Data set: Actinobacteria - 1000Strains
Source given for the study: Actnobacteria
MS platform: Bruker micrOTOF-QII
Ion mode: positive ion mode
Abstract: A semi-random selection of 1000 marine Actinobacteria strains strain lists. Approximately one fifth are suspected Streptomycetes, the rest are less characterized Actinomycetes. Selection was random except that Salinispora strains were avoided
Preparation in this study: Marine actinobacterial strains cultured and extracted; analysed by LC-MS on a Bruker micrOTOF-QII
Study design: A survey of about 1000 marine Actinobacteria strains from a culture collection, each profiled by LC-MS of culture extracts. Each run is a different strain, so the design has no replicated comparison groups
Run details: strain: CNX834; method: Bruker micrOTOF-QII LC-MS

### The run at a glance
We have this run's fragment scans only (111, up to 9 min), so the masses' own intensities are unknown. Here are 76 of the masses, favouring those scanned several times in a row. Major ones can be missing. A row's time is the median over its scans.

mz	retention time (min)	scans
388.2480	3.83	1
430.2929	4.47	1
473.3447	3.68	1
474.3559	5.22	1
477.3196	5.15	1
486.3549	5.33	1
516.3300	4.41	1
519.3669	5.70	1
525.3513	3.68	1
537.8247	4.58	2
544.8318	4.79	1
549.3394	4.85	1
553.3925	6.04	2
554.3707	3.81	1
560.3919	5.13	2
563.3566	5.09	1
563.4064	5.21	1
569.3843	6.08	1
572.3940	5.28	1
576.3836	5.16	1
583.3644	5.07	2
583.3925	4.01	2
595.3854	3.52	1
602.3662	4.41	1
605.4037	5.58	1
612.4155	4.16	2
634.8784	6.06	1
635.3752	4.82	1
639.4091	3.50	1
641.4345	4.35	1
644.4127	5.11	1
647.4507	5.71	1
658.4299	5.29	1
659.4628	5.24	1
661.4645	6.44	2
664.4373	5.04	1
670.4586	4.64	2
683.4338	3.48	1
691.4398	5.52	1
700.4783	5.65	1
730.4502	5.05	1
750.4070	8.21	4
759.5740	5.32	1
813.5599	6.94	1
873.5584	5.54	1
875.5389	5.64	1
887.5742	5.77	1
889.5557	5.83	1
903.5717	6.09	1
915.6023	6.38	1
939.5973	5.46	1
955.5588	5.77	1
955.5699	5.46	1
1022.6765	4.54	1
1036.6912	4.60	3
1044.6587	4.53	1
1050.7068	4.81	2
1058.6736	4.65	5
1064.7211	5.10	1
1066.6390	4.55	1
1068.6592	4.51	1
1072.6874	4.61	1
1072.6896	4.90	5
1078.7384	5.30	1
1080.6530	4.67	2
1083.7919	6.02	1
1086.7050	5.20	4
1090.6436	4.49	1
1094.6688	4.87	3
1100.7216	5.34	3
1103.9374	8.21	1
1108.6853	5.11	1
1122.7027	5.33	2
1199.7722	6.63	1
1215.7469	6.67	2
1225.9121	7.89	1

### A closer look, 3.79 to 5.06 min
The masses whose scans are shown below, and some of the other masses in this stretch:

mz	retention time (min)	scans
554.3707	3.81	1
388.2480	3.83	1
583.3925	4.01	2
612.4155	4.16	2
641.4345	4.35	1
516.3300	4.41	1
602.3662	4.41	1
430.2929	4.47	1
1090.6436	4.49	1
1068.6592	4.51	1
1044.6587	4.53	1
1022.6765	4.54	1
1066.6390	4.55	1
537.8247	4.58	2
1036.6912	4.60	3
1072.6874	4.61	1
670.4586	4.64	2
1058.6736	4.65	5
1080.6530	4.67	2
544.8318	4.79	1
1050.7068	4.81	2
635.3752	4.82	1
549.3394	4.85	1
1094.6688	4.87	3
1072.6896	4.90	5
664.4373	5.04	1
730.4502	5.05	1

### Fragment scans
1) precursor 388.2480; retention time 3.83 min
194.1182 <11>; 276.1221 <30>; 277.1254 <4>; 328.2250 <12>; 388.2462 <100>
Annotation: Best ion formula, uncertain: C21H35NNaO4+. A better scan would help confirm this. Confidence 0.69.
Peaks:
194.1182 C11H16NO2+
276.1221 C13H19NNaO4+
328.2250 C19H31NNaO2+ (C2H4O2 lost)
388.2462 C21H35NNaO4+ precursor

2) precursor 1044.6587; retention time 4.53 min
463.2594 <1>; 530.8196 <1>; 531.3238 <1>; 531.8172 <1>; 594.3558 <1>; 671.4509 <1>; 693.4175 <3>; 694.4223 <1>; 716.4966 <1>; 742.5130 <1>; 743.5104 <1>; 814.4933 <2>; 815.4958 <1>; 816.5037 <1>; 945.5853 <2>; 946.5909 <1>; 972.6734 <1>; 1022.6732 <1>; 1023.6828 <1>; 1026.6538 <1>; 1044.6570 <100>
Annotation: Best ion formula, uncertain: C52H91N7NaO13+. Confidence 0.83.
Peaks:
1026.6538 C52H89N7NaO12+ (H2O lost)
1044.6570 C52H91N7NaO13+ precursor

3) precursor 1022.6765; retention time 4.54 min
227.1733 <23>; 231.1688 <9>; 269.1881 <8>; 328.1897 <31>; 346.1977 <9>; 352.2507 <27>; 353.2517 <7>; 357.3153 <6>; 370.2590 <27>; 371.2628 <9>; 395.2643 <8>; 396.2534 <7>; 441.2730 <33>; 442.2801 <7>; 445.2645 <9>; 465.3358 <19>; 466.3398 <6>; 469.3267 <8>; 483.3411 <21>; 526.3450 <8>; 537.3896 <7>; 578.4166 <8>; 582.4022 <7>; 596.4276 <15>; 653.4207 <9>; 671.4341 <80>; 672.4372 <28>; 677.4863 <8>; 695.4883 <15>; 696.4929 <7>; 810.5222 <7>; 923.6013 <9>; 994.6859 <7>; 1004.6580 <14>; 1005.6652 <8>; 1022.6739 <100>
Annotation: Ion C52H92N7O13+, likely [M+H]+ of C52H91N7O13; structure open. Confidence 0.98. Likely class: Peptidomimetics.
Ranked candidates for C52H91N7O13 [M+H]+:
CC(C)CCCCCCCCCC1CC(=O)NC(CCC(=O)O)C(=O)NC(CC(C)C)C(=O)NC(CC(C)C)C(=O)NC(C(C)C)C(=O)NC(CC(=O)O)C(=O)NC(CC(C)C)C(=O)NC(C(C)C)C(=O)O1, p=0.19
CCCCCCCCCCCCCC1OC(=O)C(CC(C)C)NC(=O)C(CC(C)C)NC(=O)C(CC(=O)O)NC(=O)C(C(C)C)NC(=O)C(CC(C)C)NC(=O)C(C(C)C)NC(=O)C(CCC(=O)O)NC1=O, p=0.09
CCC(C)CCCCCCCCC1CC(=O)NC(CCC(=O)O)C(=O)NC(CC(C)C)C(=O)NC(CC(C)C)C(=O)NC(C(C)C)C(=O)NC(CC(=O)O)C(=O)NC(CC(C)C)C(=O)NC(C(C)C)C(=O)O1, p=0.05
other, p=0.67
Peaks:
357.3153 C25H41O+
994.6859 C51H92N7O12+ (CO lost)
1004.6580 C52H90N7O12+ (H2O lost)
1022.6739 C52H92N7O13+ precursor

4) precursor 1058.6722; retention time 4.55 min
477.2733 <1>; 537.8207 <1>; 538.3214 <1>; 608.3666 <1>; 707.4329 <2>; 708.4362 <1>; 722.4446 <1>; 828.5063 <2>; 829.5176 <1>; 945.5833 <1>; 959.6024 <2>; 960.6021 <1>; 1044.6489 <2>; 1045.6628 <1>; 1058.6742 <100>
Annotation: Ion C53H93N7NaO13+, likely [M+Na]+ of C53H93N7O13; structure open. Confidence 0.86. Likely class: Peptidomimetics.
Ranked candidates for C53H93N7O13 [M+Na]+:
Pumilacidin B, CC(C)CCCCCCCCCC1CC(=O)NC(CCC(=O)O)C(=O)NC(CC(C)C)C(=O)NC(CC(C)C)C(=O)NC(CC(C)C)C(=O)NC(CC(=O)O)C(=O)NC(CC(C)C)C(=O)NC(C(C)C)C(=O)O1, p=0.05
CC(C)CCCCCCCCCCC1CC(=O)NC(CCC(=O)O)C(=O)NC(CC(C)C)C(=O)NC(CC(C)C)C(=O)NC(C(C)C)C(=O)NC(CC(=O)O)C(=O)NC(CC(C)C)C(=O)NC(C(C)C)C(=O)O1 (in silico), p=0.05
COC(=O)CCC1NC(=O)CC(CCCCCCCCC(C)C)OC(=O)C(C(C)C)NC(=O)C(CC(C)C)NC(=O)C(CC(=O)OC)NC(=O)C(C(C)C)NC(=O)C(CC(C)C)NC(=O)C(CC(C)C)NC1=O, p=0.05
Surfactin C, CC(C)CCCCCCCCCC1CC(O)=NC(CCC(=O)O)C(O)=NC(CC(C)C)C(O)=NC(CC(C)C)C(O)=NC(C(C)C)C(O)=NC(CC(=O)O)C(O)=NC(CC(C)C)C(O)=NC(CC(C)C)C(=O)O1, p=0.04
other, p=0.81
Peaks:
1044.6489 C52H91N7NaO13+ (CH2 lost)
1058.6742 C53H93N7NaO13+ precursor

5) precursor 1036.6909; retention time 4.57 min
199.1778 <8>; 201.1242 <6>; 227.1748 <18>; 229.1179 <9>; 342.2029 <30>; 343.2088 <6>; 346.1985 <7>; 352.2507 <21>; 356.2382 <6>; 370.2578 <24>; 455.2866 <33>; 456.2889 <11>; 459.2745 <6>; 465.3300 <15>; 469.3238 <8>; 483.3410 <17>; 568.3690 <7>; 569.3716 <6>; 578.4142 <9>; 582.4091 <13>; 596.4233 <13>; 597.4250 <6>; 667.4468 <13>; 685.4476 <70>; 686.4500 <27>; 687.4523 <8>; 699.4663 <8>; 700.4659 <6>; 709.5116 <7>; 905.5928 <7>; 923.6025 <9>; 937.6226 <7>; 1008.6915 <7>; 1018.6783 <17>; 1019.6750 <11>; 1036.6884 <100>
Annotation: Comes out with scan 4, and together they fit one molecule, C53H93N7O13, as [M+Na]+ there and [M+H]+ here. So this ion is probably C53H94N7O13+.
Peaks:
201.1242 C9H17N2O3+
227.1748 C12H23N2O2+
937.6226 C48H85N6O12+ (C5H9NO lost)
1008.6915 C52H94N7O12+ (CO lost)
1018.6783 C53H92N7O12+ (H2O lost)
1036.6884 C53H94N7O13+ precursor

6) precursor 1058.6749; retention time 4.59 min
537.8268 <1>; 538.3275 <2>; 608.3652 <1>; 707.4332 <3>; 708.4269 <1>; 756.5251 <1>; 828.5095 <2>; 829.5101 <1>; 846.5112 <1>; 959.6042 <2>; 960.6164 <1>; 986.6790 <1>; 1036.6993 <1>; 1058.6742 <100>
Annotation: Ion C53H93N7NaO13+, likely [M+Na]+ of C53H93N7O13; structure open. Confidence 0.74.
Ranked candidates for C53H93N7O13 [M+Na]+:
Pumilacidin B, CC(C)CCCCCCCCCC1CC(=O)NC(CCC(=O)O)C(=O)NC(CC(C)C)C(=O)NC(CC(C)C)C(=O)NC(CC(C)C)C(=O)NC(CC(=O)O)C(=O)NC(CC(C)C)C(=O)NC(C(C)C)C(=O)O1, p=0.10
[Ile7]-surfactin, CCC(C)C1NC(=O)C(CC(C)C)NC(=O)C(CC(=O)O)NC(=O)C(C(C)C)NC(=O)C(CC(C)C)NC(=O)C(CC(C)C)NC(=O)C(CCC(=O)O)NC(=O)CC(CCCCCCCCCC(C)C)OC1=O, p=0.04
COC(=O)CCC1NC(=O)CC(CCCCCCCCC(C)C)OC(=O)C(C(C)C)NC(=O)C(CC(C)C)NC(=O)C(CC(=O)OC)NC(=O)C(C(C)C)NC(=O)C(CC(C)C)NC(=O)C(CC(C)C)NC1=O, p=0.03
CCC(C)CCCCCCCCC1CC(=O)NC(CCC(=O)O)C(=O)NC(CC(C)C)C(=O)NC(CC(C)C)C(=O)NC(C(C)C)C(=O)NC(CC(=O)O)C(=O)NC(CC(C)C)C(=O)NC(C(C)CC)C(=O)O1, p=0.03
other, p=0.80

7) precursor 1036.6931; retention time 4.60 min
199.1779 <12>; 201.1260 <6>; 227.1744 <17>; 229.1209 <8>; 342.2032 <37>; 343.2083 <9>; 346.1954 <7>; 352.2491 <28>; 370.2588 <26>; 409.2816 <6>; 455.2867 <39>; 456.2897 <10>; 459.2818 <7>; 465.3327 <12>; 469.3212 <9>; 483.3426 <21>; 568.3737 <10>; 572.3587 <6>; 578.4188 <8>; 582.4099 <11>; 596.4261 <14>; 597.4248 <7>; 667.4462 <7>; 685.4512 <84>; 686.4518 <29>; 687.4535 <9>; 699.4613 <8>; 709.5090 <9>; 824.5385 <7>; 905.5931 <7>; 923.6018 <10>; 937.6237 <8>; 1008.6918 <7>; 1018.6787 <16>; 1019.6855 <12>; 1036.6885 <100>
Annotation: Elutes with scan 4, and the two masses fit one molecule, C53H93N7O13, as [M+Na]+ there and [M+H]+ here. The ion is then C53H94N7O13+.
Peaks:
227.1744 C12H23N2O2+
937.6237 C48H85N6O12+ (C5H9NO lost)
1008.6918 C52H94N7O12+ (CO lost)
1018.6787 C53H92N7O12+ (H2O lost)
1036.6885 C53H94N7O13+ precursor

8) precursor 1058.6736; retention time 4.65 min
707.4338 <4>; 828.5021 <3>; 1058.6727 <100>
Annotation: Best ion formula, uncertain: C53H93N7NaO13+. A better scan would help confirm this. Confidence 0.73.

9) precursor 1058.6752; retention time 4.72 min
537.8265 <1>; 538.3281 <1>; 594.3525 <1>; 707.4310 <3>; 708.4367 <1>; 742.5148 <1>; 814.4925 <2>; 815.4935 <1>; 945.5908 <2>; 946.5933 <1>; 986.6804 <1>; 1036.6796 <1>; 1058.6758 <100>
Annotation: [M+Na]+ of C53H93N7O13; a weak lead is CCCCCCCCCCCCCC1CC(=O)NC(CCC(=O)O)C(=O)NC(C(C)C)C(=O)NC(CC(C)C)C(=O)NC(C(C)C)C(=O)NC(CC(=O)O)C(=O)NC(CC(C)C)C(=O)NC(CC(C)C)C(=O)O1 or something close to it. Confidence 0.50. Likely class: Peptidomimetics.

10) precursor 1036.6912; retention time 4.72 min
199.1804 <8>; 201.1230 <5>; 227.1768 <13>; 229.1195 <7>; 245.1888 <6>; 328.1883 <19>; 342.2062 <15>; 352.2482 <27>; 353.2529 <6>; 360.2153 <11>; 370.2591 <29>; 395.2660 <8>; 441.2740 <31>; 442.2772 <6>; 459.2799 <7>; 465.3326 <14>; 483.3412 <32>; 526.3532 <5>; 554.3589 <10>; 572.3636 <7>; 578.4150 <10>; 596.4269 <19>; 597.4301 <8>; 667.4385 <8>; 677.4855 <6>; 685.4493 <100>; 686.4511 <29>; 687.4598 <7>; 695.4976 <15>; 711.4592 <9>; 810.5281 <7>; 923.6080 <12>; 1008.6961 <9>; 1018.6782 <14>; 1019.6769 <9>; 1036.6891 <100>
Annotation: Elutes with scan 9, and together they fit one molecule, C53H93N7O13, as [M+Na]+ there and [M+H]+ here. So this ion is probably C53H94N7O13+.
Ranked candidates for C53H93N7O13 [M+H]+:
Surfactin C, CC(C)CCCCCCCCCC1CC(O)=NC(CCC(=O)O)C(O)=NC(CC(C)C)C(O)=NC(CC(C)C)C(O)=NC(C(C)C)C(O)=NC(CC(=O)O)C(O)=NC(CC(C)C)C(O)=NC(CC(C)C)C(=O)O1, p=0.11
CCCCCCCCCCCCC1CC(=O)NC(CCC(=O)O)C(=O)NC(CC(C)C)C(=O)NC(CC(C)C)C(=O)NC(C(C)C)C(=O)NC(CC(=O)O)C(=O)NC(CC(C)C)C(=O)NC(CC(C)C)C(=O)O1, p=0.11
CCC(C)CCCCCCCCC1CC(O)=NC(CCC(=O)O)C(O)=NC(CC(C)C)C(O)=NC(CC(C)C)C(O)=NC(C(C)C)C(O)=NC(CC(=O)O)C(O)=NC(CC(C)C)C(O)=NC(CC(C)C)C(=O)O1, p=0.06
CC(C)CCCCCCCCCCC1OC(=O)C(CC(C)C)NC(=O)C(CC(C)C)NC(=O)C(CC(=O)O)NC(=O)C(C(C)C)NC(=O)C(CC(C)C)NC(=O)C(CC(C)C)NC(=O)C(CCC(=O)O)NC1=O, p=0.04
other, p=0.68
Peaks:
199.1804 C11H23N2O+
201.1230 C9H17N2O3+
227.1768 C12H23N2O2+
245.1888 C17H25O+
1008.6961 C52H94N7O12+ (CO lost)
1018.6782 C53H92N7O12+ (H2O lost)
1036.6891 C53H94N7O13+ precursor

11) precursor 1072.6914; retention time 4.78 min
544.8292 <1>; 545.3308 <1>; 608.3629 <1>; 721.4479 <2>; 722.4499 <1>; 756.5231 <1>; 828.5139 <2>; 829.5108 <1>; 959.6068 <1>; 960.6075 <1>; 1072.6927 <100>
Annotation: Best ion formula, uncertain: C54H95N7NaO13+. A better scan would help confirm this. Confidence 0.73.
Ranked candidates for C54H95N7O13 [M+Na]+:
CCCCCCCCCCCCCCCC1CC(O)=NC(CCC(=O)O)C(O)=NC(CC(C)C)C(O)=NC(CC(C)C)C(O)=NC(C)C(O)=NC(CC(=O)O)C(O)=NC(CC(C)C)C(O)=NC(CC(C)C)C(=O)O1, p=0.11
Surfactin D, CC(C)CCCCCCCCCCC1CC(=O)NC(CCC(=O)O)C(=O)NC(CC(C)C)C(=O)NC(CC(C)C)C(=O)NC(C(C)C)C(=O)NC(CC(=O)O)C(=O)NC(CC(C)C)C(=O)NC(CC(C)C)C(=O)O1, p=0.05
other, p=0.84

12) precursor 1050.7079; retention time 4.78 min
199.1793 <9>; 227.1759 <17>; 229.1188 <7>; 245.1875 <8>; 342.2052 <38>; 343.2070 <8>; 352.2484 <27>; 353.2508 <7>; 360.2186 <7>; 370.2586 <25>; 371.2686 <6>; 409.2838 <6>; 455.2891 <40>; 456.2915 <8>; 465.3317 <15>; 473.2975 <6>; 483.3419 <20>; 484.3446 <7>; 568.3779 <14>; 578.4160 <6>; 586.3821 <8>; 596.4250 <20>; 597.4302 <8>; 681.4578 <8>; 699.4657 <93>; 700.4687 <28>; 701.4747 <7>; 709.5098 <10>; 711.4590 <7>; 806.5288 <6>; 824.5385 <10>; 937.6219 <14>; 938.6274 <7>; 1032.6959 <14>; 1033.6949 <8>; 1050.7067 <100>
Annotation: Ion C54H96N7O13+, likely [M+H]+ of C54H95N7O13; structure open. Confidence 0.96.
Peaks:
227.1759 C12H23N2O2+
245.1875 C12H25N2O3+
1032.6959 C54H94N7O12+ (H2O lost)
1050.7067 C54H96N7O13+ precursor

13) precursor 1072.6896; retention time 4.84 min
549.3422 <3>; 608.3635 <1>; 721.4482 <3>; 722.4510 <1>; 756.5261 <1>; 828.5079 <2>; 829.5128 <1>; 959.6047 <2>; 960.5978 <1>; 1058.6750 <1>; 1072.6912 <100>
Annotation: Ion C54H95N7NaO13+, likely [M+Na]+ of C54H95N7O13; structure open. Confidence 0.86. Likely class: Peptidomimetics.
Ranked candidates for C54H95N7O13 [M+Na]+:
CCC(C)C1NC(=O)C(CC(C)C)NC(=O)C(CC(C)C)NC(=O)C(CCC(=O)O)NC(=O)CC(CCCCCCCCCC(C)C)OC(=O)C(C(C)CC)NC(=O)C(CC(C)C)NC(=O)C(CC(=O)O)NC1=O (in silico), p=0.07
[Ile4,7]Surfactin, CCCCCCCCCCCCC1CC(=O)NC(CCC(=O)O)C(=O)NC(CC(C)C)C(=O)NC(CC(C)C)C(=O)NC(C(C)CC)C(=O)NC(CC(=O)O)C(=O)NC(CC(C)C)C(=O)NC(C(C)CC)C(=O)O1, p=0.04
CCCCCCCCCCCCCCCC1CC(O)=NC(CCC(=O)O)C(O)=NC(CC(C)C)C(O)=NC(CC(C)C)C(O)=NC(C)C(O)=NC(CC(=O)O)C(O)=NC(CC(C)C)C(O)=NC(CC(C)C)C(=O)O1, p=0.03
other, p=0.86
Peaks:
1058.6750 C53H93N7NaO13+ (CH2 lost)
1072.6912 C54H95N7NaO13+ precursor

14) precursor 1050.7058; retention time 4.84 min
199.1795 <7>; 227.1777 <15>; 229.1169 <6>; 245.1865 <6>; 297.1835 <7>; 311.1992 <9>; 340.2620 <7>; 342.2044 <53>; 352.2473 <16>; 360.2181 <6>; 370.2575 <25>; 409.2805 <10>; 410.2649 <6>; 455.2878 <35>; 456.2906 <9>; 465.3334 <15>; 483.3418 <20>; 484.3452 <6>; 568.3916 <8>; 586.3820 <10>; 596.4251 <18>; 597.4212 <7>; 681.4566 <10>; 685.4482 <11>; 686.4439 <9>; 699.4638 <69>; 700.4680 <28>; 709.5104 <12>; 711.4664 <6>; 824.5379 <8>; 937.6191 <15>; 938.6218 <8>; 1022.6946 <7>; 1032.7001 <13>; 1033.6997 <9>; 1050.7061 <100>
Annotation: Ion C54H96N7O13+, likely [M+H]+ of C54H95N7O13; structure open. Confidence 0.95.
Peaks:
199.1795 C11H23N2O+
227.1777 C17H23+
245.1865 C12H25N2O3+
1032.7001 C54H94N7O12+ (H2O lost)
1050.7061 C54H96N7O13+ precursor

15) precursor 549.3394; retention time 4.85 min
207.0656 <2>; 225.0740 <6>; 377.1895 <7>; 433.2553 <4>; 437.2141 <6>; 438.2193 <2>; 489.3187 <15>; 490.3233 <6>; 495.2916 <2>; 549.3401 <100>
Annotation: Ion C29H50NaO8+, likely [M+Na]+ of C29H50O8; structure open. Confidence 0.93. Likely class: Carboxylic acids and derivatives.
Peaks:
207.0656 C11H11O4+
433.2553 C23H38NaO6+
437.2141 C21H34NaO8+
489.3187 C27H46NaO6+ (C2H4O2 lost)
549.3401 C29H50NaO8+ precursor

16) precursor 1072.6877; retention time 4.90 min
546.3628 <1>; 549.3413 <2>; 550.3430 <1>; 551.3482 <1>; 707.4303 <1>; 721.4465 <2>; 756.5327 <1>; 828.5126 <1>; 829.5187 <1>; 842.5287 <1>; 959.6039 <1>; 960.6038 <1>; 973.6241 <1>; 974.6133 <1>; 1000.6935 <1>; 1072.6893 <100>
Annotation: Ion C54H95N7NaO13+, likely [M+Na]+ of C54H95N7O13; structure open. Confidence 0.74.
Ranked candidates for C54H95N7O13 [M+Na]+:
CCCCCCCCCCCCCCCC1CC(O)=NC(CCC(=O)O)C(O)=NC(CC(C)C)C(O)=NC(CC(C)C)C(O)=NC(C)C(O)=NC(CC(=O)O)C(O)=NC(CC(C)C)C(O)=NC(CC(C)C)C(=O)O1, p=0.17
Surfactin D, CC(C)CCCCCCCCCCC1CC(=O)NC(CCC(=O)O)C(=O)NC(CC(C)C)C(=O)NC(CC(C)C)C(=O)NC(C(C)C)C(=O)NC(CC(=O)O)C(=O)NC(CC(C)C)C(=O)NC(CC(C)C)C(=O)O1, p=0.08
other, p=0.75

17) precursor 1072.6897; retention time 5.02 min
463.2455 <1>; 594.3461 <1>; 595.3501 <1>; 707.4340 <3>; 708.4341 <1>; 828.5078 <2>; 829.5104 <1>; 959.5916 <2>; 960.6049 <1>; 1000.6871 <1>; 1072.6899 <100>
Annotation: Best ion formula, uncertain: C54H95N7NaO13+. A better scan would help confirm this. Confidence 0.73.
Ranked candidates for C54H95N7O13 [M+Na]+:
CCCCCCCCCCCCCCCC1CC(O)=NC(CCC(=O)O)C(O)=NC(CC(C)C)C(O)=NC(CC(C)C)C(O)=NC(C)C(O)=NC(CC(=O)O)C(O)=NC(CC(C)C)C(O)=NC(CC(C)C)C(=O)O1, p=0.11
Surfactin D, CC(C)CCCCCCCCCCC1CC(=O)NC(CCC(=O)O)C(=O)NC(CC(C)C)C(=O)NC(CC(C)C)C(=O)NC(C(C)C)C(=O)NC(CC(=O)O)C(=O)NC(CC(C)C)C(=O)NC(CC(C)C)C(=O)O1, p=0.05
other, p=0.84

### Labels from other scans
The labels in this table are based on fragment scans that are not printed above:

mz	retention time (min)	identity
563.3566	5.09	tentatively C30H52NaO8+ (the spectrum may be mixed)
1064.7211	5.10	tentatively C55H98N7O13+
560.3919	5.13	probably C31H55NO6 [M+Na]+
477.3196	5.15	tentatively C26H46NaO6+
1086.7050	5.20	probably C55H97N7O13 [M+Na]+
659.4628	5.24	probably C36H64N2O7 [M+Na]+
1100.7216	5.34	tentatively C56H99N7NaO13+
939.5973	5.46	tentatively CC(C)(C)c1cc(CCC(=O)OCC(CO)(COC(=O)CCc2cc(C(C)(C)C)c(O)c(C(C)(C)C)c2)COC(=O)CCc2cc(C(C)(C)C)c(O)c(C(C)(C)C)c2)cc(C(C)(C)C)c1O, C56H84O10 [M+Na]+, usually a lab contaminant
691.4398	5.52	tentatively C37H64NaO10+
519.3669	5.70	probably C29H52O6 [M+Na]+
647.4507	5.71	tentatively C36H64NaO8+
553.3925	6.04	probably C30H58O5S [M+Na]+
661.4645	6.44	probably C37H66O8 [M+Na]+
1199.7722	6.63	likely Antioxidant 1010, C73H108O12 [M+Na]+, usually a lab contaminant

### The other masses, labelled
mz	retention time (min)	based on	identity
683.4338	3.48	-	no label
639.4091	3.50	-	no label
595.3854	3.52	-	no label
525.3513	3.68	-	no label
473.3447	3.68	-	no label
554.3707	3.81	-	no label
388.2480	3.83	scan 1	tentatively C21H35NNaO4+
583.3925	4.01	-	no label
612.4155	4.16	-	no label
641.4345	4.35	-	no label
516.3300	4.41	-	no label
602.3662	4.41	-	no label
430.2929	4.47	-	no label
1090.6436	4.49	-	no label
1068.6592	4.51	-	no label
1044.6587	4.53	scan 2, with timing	probably [M+Na]+ of the molecule that gives 1022.6765 (C52H91N7O13)
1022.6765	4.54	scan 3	probably C52H91N7O13 [M+H]+
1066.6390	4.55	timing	probably [M+2Na-H]+ of the molecule that gives 1022.6765 (C52H91N7O13)
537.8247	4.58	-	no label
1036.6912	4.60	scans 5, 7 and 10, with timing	probably [M+H]+ of the molecule that gives 1058.6736 (C53H93N7O13)
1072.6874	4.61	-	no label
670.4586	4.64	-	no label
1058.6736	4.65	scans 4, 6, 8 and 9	tentatively CCCCCCCCCCCCCC1CC(=O)NC(CCC(=O)O)C(=O)NC(C(C)C)C(=O)NC(CC(C)C)C(=O)NC(C(C)C)C(=O)NC(CC(=O)O)C(=O)NC(CC(C)C)C(=O)NC(CC(C)C)C(=O)O1 or an isomer, C53H93N7O13 [M+Na]+
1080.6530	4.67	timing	probably [M+2Na-H]+ of the molecule that gives 1058.6736 (C53H93N7O13)
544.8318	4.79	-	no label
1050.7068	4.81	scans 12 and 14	probably C54H95N7O13 [M+H]+
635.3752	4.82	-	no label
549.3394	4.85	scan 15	probably C29H50O8 [M+Na]+
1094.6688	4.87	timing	probably [M+2Na-H]+ of the molecule that gives 1050.7068 (C54H95N7O13)
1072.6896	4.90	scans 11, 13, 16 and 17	probably C54H95N7O13 [M+Na]+
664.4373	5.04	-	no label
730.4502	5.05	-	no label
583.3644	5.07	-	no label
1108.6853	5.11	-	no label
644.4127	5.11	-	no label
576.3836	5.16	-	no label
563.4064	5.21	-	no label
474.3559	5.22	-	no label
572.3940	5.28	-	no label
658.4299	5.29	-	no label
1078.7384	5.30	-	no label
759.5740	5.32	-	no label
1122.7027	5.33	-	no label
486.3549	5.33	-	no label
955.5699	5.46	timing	probably [M+K]+ of the molecule that gives 939.5973 (C56H84O10), usually a lab contaminant
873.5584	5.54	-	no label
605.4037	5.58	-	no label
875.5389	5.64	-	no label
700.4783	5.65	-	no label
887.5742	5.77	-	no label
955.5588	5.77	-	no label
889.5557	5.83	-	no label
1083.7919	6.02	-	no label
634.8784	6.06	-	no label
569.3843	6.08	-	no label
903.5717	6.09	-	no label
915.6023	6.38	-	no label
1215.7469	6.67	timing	probably [M+K]+ of the molecule that gives 1199.7722 (likely Antioxidant 1010), usually a lab contaminant
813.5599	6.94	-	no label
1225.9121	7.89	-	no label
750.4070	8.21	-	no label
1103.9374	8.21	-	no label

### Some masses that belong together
- At 4.54 min, 3 masses probably come from one molecule, C52H91N7O13: 1022.6765 [M+H]+, 1044.6587 [M+Na]+ and 1066.6390 [M+2Na-H]+.
- At 4.65 min, 3 masses probably come from one molecule, tentatively CCCCCCCCCCCCCC1CC(=O)NC(CCC(=O)O)C(=O)NC(C(C)C)C(=O)NC(CC(C)C)C(=O)NC(C(C)C)C(=O)NC(CC(=O)O)C(=O)NC(CC(C)C)C(=O)NC(CC(C)C)C(=O)O1 or an isomer (C53H93N7O13): 1058.6736 [M+Na]+, 1036.6912 [M+H]+ and 1080.6530 [M+2Na-H]+.
- At 4.81 min, 2 masses probably come from one molecule, C54H95N7O13: 1050.7068 [M+H]+ and 1094.6688 [M+2Na-H]+.
- At 5.46 min, 2 masses probably come from one molecule, tentatively CC(C)(C)c1cc(CCC(=O)OCC(CO)(COC(=O)CCc2cc(C(C)(C)C)c(O)c(C(C)(C)C)c2)COC(=O)CCc2cc(C(C)(C)C)c(O)c(C(C)(C)C)c2)cc(C(C)(C)C)c1O (C56H84O10), usually a lab contaminant: 939.5973 [M+Na]+ and 955.5699 [M+K]+.
- At 6.63 min, 2 masses probably come from one molecule, likely Antioxidant 1010 (C73H108O12), usually a lab contaminant: 1199.7722 [M+Na]+ and 1215.7469 [M+K]+.